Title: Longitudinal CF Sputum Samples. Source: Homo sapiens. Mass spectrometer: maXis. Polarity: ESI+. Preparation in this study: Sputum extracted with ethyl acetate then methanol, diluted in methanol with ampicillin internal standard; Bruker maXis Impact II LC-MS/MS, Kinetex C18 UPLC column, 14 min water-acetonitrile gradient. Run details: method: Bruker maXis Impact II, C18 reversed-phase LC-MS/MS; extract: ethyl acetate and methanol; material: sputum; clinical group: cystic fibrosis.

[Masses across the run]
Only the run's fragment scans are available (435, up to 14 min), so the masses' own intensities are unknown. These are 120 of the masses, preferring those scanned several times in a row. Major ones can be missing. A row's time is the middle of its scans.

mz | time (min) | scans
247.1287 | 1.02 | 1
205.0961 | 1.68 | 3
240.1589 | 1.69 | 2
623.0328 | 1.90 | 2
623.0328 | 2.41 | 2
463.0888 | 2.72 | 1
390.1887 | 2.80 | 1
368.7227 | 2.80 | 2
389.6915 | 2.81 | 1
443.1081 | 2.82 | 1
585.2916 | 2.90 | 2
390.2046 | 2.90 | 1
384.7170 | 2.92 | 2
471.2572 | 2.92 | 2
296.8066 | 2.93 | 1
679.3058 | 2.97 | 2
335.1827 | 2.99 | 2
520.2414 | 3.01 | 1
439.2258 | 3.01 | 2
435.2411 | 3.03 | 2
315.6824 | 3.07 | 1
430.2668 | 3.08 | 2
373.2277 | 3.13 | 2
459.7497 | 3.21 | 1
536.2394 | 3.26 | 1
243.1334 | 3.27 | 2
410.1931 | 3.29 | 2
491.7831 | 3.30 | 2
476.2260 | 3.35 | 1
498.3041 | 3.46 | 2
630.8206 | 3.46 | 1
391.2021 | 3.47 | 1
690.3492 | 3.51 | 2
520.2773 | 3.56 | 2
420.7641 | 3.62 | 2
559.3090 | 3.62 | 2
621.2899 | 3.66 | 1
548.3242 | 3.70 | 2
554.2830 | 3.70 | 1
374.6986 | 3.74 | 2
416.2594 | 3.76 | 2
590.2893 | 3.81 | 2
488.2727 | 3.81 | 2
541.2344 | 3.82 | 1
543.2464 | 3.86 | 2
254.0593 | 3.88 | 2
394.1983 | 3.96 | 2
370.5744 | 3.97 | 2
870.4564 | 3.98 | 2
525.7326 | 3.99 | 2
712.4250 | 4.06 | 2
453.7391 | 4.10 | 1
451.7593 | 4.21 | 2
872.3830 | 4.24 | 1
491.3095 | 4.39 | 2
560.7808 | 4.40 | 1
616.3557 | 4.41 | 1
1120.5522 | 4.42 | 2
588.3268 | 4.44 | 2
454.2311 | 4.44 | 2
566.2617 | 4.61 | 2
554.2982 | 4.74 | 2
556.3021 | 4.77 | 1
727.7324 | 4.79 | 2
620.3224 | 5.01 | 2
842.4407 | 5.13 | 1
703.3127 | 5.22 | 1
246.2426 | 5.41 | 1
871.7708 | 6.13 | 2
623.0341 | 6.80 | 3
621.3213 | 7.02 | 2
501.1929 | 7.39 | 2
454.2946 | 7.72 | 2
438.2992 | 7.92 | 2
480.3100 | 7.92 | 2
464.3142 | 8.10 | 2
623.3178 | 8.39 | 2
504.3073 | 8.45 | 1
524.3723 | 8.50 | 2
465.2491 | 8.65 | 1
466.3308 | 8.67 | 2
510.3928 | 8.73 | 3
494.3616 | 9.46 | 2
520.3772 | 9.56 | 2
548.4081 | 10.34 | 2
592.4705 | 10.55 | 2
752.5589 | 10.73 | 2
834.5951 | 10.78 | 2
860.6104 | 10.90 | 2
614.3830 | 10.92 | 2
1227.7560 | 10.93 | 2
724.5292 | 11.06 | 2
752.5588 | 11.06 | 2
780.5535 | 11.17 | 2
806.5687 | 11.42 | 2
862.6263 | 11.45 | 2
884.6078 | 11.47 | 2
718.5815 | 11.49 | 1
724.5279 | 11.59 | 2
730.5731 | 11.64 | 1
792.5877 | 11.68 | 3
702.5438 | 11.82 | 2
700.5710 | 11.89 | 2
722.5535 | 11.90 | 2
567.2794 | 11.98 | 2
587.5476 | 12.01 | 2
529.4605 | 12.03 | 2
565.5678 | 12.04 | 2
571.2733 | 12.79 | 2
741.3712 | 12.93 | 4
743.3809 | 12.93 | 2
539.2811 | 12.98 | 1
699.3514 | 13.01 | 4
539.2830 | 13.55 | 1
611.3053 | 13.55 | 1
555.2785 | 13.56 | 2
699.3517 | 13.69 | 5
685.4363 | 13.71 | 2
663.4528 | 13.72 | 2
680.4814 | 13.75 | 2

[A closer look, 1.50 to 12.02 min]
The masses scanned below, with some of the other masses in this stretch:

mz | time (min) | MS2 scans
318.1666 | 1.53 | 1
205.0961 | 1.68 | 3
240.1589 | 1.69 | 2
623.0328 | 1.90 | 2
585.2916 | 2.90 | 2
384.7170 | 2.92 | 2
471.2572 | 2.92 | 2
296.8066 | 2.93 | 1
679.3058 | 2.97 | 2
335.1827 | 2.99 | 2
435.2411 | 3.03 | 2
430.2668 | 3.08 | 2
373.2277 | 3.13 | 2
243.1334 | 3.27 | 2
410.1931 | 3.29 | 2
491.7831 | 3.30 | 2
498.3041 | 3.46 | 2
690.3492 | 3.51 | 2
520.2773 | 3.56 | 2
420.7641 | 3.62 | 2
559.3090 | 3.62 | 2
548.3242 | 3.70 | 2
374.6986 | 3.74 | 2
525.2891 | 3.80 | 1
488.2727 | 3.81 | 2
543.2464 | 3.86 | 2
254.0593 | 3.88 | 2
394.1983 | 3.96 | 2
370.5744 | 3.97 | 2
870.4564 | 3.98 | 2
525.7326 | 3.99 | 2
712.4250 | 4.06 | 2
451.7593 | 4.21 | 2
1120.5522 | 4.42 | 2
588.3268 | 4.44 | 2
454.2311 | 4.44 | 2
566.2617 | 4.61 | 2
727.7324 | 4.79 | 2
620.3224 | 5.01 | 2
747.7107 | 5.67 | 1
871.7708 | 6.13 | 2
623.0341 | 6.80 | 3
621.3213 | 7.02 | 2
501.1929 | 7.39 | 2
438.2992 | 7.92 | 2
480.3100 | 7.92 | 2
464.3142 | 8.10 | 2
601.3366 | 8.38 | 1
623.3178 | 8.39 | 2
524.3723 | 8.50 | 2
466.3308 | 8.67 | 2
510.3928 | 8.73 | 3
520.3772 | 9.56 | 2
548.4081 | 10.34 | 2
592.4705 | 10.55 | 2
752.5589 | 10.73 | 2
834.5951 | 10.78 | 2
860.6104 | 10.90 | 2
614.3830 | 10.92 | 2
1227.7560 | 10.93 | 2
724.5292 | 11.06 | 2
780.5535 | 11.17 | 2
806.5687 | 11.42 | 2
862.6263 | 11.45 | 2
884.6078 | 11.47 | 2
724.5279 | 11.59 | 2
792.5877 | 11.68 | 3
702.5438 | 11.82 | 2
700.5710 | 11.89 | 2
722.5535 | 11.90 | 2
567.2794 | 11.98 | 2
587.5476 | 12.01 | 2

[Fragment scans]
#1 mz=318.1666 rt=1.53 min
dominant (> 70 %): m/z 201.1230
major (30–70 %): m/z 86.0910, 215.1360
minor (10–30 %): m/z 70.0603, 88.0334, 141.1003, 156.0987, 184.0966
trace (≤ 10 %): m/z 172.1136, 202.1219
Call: The ion is C13H24N3O6+. This scan alone may not settle the call.

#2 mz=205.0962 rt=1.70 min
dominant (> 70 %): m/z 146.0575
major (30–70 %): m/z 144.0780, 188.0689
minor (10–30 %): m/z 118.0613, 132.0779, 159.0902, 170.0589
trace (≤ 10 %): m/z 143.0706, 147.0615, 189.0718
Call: Neutral formula C11H12N2O2 ([M+H]+); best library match Tryptophan, SMILES NC(Cc1c[nH]c2ccccc12)C(=O)O. Regioisomers cannot be ruled out by MS2. Belongs to Indoles and derivatives.

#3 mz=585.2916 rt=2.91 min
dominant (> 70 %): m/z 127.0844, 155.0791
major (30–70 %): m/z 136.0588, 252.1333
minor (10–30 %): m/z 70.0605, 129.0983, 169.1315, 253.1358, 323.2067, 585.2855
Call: Ion C25H41N6O10+, likely [M+H]+ of C25H40N6O10; structure open. Estimated probability 0.71.
Possible structures for C25H40N6O10 [M+H]+ (probability):
- CC(C)C(NC(=O)C1CCCN1C(=O)C1CCCN1C(=O)CN)C(=O)NC(CO)C(=O)NC(CCC(=O)O)C(=O)O (in silico): 18%
- other: 82%

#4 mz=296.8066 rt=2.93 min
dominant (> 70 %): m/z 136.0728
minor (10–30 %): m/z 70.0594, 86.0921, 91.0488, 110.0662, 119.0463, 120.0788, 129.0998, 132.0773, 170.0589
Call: Formula: undetermined. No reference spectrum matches.

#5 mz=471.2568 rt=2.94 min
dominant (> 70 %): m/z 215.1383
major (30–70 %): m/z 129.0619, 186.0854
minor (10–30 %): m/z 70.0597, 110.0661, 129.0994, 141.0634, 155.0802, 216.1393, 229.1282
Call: Ion C20H35N6O7+, likely [M+H]+ of C20H34N6O7; structure open. Estimated probability 0.75. Likely class: Polypeptides.

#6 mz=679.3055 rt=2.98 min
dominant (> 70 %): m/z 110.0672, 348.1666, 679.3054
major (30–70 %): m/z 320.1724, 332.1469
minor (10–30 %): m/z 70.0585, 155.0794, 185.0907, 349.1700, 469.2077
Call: Ion formula probably C29H43N8O11+. Estimated probability 0.65.
Possible structures for C29H42N8O11 [M+H]+ (probability):
- CC(C)C(NC(=O)C1CCC(=O)N1)C(=O)NC(Cc1cnc[nH]1)C(=O)N1CCCC1C(=O)NC(CC(=O)O)C(=O)NC(C(=O)O)C(C)O (in silico): 11%
- other: 89%

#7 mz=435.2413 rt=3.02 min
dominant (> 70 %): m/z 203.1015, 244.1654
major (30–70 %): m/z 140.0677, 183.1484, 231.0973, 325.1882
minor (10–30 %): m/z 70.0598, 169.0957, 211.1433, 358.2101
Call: Probably not a sample metabolite as such: magnesium adduct ion, MgC15H38N3O8Na+. Estimated probability 0.59.

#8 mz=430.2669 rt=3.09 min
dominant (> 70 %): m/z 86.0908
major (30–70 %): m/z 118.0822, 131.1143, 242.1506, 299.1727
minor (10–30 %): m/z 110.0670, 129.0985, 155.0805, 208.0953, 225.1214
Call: Ion formula probably C19H36N5O6+.

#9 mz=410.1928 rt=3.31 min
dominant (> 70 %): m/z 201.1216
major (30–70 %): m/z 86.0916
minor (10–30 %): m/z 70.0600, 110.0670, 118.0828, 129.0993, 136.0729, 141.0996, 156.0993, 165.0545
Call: The ion is C19H28N3O7+. This scan alone may not settle the call.

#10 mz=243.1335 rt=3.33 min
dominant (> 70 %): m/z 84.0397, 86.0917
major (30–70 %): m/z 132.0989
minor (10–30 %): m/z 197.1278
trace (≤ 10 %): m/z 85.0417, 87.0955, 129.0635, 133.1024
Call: Precursor loses CH2O2 to 197.1278. Ion formula probably C11H19N2O4+. This scan alone may not settle the call. Much of the strong signal is not assigned to this ion.

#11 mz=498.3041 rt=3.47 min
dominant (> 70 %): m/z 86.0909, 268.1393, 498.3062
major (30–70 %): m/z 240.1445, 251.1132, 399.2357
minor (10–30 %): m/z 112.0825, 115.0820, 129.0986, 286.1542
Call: Ion C22H40N7O6+, likely [M+H]+ of C22H39N7O6; structure open. Estimated probability 0.92.
Possible structures for C22H39N7O6 [M+H]+ (probability):
- CC(C)CC(NC(=O)C(CCCNC(=N)N)NC(=O)C1CCC(=O)N1)C(=O)NC(C(=O)O)C(C)C (in silico): 12%
- CCC(C)C(NC(=O)C(CCCNC(=N)N)NC(=O)C1CCC(=O)N1)C(=O)NC(C(=O)O)C(C)C (in silico): 5%
- other: 83%

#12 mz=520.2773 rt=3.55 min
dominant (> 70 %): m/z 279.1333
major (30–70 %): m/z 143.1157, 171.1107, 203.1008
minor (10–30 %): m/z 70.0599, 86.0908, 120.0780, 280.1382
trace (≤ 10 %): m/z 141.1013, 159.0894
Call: Assigned product ions: 279.1333 C14H19N2O4+, 141.1013 C7H13N2O+. Ion C25H38N5O7+, likely [M+H]+ of C25H37N5O7; structure open. Estimated probability 0.72.

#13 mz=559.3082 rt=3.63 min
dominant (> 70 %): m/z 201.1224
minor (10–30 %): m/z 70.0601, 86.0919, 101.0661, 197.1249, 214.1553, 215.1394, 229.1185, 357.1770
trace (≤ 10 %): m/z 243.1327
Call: Ion C24H43N6O9+, likely [M+H]+ of C24H42N6O9; structure open. Estimated probability 0.71.

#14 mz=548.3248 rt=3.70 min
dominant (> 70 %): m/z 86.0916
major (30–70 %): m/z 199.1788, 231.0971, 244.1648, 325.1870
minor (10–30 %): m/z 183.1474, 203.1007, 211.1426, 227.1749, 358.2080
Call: Ion formula probably C27H50NO8S+. This spectrum alone may not be enough to confirm it. Much of the strong signal is not assigned to this ion.

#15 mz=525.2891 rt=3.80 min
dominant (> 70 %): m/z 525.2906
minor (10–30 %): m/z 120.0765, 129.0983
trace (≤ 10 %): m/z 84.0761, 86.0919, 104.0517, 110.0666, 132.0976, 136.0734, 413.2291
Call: The ion is C22H46NaO12+. This ion alone may not settle the call.

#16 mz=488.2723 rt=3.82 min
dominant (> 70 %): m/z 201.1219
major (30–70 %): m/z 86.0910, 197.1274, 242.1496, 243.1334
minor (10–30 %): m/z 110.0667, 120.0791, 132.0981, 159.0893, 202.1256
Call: Ion C21H38N5O8+, likely [M+H]+ of C21H37N5O8; structure open. Estimated probability 0.89.

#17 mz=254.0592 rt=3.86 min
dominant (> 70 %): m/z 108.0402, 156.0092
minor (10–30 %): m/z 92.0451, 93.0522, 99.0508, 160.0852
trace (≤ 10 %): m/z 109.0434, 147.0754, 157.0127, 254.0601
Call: Ion C10H12N3O3S+, likely [M+H]+ of C10H11N3O3S; structure open. Estimated probability 0.97. Likely class: Benzene and substituted derivatives.

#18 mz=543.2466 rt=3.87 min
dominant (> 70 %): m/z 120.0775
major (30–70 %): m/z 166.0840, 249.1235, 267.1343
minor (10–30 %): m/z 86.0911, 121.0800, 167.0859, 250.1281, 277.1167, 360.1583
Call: Ion C27H35N4O8+, likely [M+H]+ of C27H34N4O8; structure open. Estimated probability 0.97.
Possible structures for C27H34N4O8 [M+H]+ (probability):
- CC(O)C(NC(=O)C(CCC(=O)O)NC(=O)C(N)Cc1ccccc1)C(=O)NC(Cc1ccccc1)C(=O)O (in silico): 16%
- other: 84%

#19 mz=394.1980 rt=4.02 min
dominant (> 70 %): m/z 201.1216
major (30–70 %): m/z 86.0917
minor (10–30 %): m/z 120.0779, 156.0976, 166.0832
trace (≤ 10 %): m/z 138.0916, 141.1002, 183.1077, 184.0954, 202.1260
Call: Tentatively Asp-Ile-Phe, CCC(C)C(NC(=O)C(N)CC(=O)O)C(=O)NC(Cc1ccccc1)C(=O)O or a related isomer (C19H27N3O6, [M+H]+). Estimated probability 0.52. Likely class: Polypeptides.

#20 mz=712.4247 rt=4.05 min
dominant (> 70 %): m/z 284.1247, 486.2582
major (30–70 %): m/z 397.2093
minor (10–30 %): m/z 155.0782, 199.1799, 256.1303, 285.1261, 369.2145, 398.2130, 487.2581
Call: Ion C33H58N7O10+, likely [M+H]+ of C33H57N7O10; structure open. Estimated probability 0.92. Likely class: Carboxylic acids and derivatives.

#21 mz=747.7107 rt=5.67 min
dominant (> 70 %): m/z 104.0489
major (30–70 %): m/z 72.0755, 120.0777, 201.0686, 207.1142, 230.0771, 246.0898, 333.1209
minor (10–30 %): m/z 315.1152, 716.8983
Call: Low-mass fragments fit 104.0489 C7H6N+. Formula: undetermined. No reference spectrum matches.

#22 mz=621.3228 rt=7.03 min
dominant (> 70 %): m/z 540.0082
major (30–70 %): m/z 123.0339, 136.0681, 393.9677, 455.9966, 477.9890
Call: Ion formula probably C29H45N6O9+. This scan alone may not settle the call. Much of the strong signal is not assigned to this ion.

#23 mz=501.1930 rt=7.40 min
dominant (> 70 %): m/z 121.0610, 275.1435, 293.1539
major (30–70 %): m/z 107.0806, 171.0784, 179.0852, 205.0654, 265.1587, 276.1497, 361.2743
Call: Likely Fluticasone propionate, CCC(=O)OC1(C(=O)SCF)C(C)CC2C3CC(F)C4=CC(=O)C=CC4(C)C3(F)C(O)CC21C (C25H31F3O5S, [M+H]+). Estimated probability 0.84. Likely class: Steroids and steroid derivatives.
Possible structures for C25H31F3O5S [M+H]+ (probability):
- Fluticasone propionate, CCC(=O)OC1(C(=O)SCF)C(C)CC2C3CC(F)C4=CC(=O)C=CC4(C)C3(F)C(O)CC21C: 84%
- CC1CC2C3CC(F)C4=CC(=O)C=CC4(C)C3(F)C(O)CC2(C)C1(CC(=O)CO)C(=O)SCF: 4%
- other: 12%

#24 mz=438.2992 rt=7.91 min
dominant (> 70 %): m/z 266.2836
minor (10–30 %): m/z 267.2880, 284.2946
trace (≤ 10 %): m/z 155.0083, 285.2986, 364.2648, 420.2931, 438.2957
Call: Tentatively the lipid LPE O-16:1 (C21H44NO6P, [M+H]+). This ion alone may not settle the call. Estimated probability 0.56.

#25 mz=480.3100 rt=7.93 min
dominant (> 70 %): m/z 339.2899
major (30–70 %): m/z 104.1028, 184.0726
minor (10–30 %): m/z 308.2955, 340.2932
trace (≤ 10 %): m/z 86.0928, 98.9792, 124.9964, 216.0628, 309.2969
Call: Precursor loses C2H8NO4P to 339.2899. The ion is C23H47NO7P+. Estimated probability 0.98. Likely class: Glycerophospholipids. This scan alone may not settle the call.

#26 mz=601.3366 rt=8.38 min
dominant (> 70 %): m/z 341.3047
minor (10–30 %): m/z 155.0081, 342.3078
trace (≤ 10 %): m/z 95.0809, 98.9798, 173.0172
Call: Probably PI O-18:0, C27H53O12P, as [M+H]+. This ion alone may not settle the call. Estimated probability 0.72.

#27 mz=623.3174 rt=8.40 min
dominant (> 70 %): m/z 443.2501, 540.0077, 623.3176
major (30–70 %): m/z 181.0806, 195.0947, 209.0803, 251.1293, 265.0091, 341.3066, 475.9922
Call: Comes out with scan 26, and together they fit one molecule, C27H53O12P, as [M+H]+ there and [M+Na]+ here. That would make the ion C27H53NaO12P+.

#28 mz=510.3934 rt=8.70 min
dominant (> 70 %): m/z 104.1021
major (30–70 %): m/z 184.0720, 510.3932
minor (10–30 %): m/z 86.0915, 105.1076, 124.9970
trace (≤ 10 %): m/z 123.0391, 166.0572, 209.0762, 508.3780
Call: The ion is C26H57NO6P+. This scan alone may not settle the call. Much of the strong signal is not assigned to this ion.

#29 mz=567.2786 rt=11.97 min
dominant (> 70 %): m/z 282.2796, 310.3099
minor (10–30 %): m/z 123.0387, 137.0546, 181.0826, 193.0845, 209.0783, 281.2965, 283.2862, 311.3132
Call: Ion formula probably C29H43O11+. This spectrum alone may not be enough to confirm it. Much of the strong signal is not assigned to this ion.

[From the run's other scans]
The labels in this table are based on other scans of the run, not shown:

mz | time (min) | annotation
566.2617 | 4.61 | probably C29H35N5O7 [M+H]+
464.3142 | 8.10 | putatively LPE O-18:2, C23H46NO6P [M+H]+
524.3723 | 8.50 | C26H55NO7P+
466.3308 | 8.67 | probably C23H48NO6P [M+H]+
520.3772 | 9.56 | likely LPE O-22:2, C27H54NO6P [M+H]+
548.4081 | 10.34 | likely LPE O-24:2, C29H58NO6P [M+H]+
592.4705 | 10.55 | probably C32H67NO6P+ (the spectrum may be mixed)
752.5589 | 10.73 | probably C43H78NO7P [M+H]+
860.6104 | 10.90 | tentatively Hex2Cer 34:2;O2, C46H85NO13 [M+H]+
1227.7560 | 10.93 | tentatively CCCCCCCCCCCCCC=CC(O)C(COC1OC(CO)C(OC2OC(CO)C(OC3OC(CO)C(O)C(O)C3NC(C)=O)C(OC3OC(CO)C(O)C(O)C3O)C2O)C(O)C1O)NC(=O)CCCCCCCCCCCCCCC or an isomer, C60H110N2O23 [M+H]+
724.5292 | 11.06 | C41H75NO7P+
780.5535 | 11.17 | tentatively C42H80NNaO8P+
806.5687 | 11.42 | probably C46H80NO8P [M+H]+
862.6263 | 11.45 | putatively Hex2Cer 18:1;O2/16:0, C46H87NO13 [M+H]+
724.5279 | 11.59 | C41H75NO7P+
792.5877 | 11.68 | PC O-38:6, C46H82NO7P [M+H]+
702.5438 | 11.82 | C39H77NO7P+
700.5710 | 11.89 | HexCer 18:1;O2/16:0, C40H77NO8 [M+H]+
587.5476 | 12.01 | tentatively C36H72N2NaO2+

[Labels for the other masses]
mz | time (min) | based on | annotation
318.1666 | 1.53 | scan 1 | probably C13H24N3O6+
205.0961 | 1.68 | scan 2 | putatively Tryptophan, C11H12N2O2 [M+H]+
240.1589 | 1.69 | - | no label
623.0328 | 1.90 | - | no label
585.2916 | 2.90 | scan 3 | probably C25H40N6O10 [M+H]+
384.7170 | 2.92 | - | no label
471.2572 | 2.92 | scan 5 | probably C20H34N6O7 [M+H]+
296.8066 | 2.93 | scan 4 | no label
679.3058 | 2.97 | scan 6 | tentatively C29H43N8O11+
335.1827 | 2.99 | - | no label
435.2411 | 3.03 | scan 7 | probably a magnesium adduct ion
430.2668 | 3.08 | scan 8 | tentatively C19H36N5O6+
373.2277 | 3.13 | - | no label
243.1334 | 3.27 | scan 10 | tentatively C11H19N2O4+ (the spectrum may be mixed)
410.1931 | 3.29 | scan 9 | probably C19H28N3O7+
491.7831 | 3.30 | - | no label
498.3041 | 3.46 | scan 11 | probably C22H39N7O6 [M+H]+
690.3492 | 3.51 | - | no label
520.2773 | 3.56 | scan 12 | probably C25H37N5O7 [M+H]+
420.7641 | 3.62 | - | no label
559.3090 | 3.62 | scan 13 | probably C24H42N6O9 [M+H]+
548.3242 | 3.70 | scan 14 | tentatively C27H50NO8S+ (the spectrum may be mixed)
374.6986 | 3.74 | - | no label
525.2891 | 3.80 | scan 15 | probably C22H46NaO12+
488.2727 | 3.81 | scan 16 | probably C21H37N5O8 [M+H]+
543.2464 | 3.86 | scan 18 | probably C27H34N4O8 [M+H]+
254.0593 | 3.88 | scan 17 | probably C10H11N3O3S [M+H]+
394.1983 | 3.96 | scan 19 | tentatively Asp-Ile-Phe or an isomer, C19H27N3O6 [M+H]+
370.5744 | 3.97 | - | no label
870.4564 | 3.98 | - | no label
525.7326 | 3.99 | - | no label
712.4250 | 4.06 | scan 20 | probably C33H57N7O10 [M+H]+
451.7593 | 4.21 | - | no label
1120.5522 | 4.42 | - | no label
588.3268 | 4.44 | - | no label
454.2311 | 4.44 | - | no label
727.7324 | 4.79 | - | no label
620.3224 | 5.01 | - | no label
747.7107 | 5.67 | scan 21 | no label
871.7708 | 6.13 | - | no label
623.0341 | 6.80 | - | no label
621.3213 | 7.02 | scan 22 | tentatively C29H45N6O9+ (the spectrum may be mixed)
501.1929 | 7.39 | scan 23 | likely Fluticasone propionate, C25H31F3O5S [M+H]+
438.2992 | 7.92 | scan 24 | tentatively LPE O-16:1, C21H44NO6P [M+H]+
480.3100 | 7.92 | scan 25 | probably C23H47NO7P+
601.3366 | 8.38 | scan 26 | likely PI O-18:0, C27H53O12P [M+H]+
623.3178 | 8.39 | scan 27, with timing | probably [M+Na]+ of the molecule that gives 601.3366 (likely PI O-18:0)
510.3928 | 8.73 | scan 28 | probably C26H57NO6P+ (the spectrum may be mixed)
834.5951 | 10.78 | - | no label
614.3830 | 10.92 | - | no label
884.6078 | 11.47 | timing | probably [M+Na]+ of the molecule that gives 862.6263 (putatively Hex2Cer 18:1;O2/16:0)
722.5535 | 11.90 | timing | probably [M+Na]+ of the molecule that gives 700.5710 (HexCer 18:1;O2/16:0)
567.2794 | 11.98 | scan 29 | tentatively C29H43O11+ (the spectrum may be mixed)

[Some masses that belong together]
- At 8.38 min, 2 masses probably come from one molecule, likely PI O-18:0 (C27H53O12P): 601.3366 [M+H]+ and 623.3178 [M+Na]+.
- At 11.45 min, 2 masses probably come from one molecule, putatively Hex2Cer 18:1;O2/16:0 (C46H87NO13): 862.6263 [M+H]+ and 884.6078 [M+Na]+.
- At 11.89 min, 2 masses probably come from one molecule, HexCer 18:1;O2/16:0 (C40H77NO8): 700.5710 [M+H]+ and 722.5535 [M+Na]+.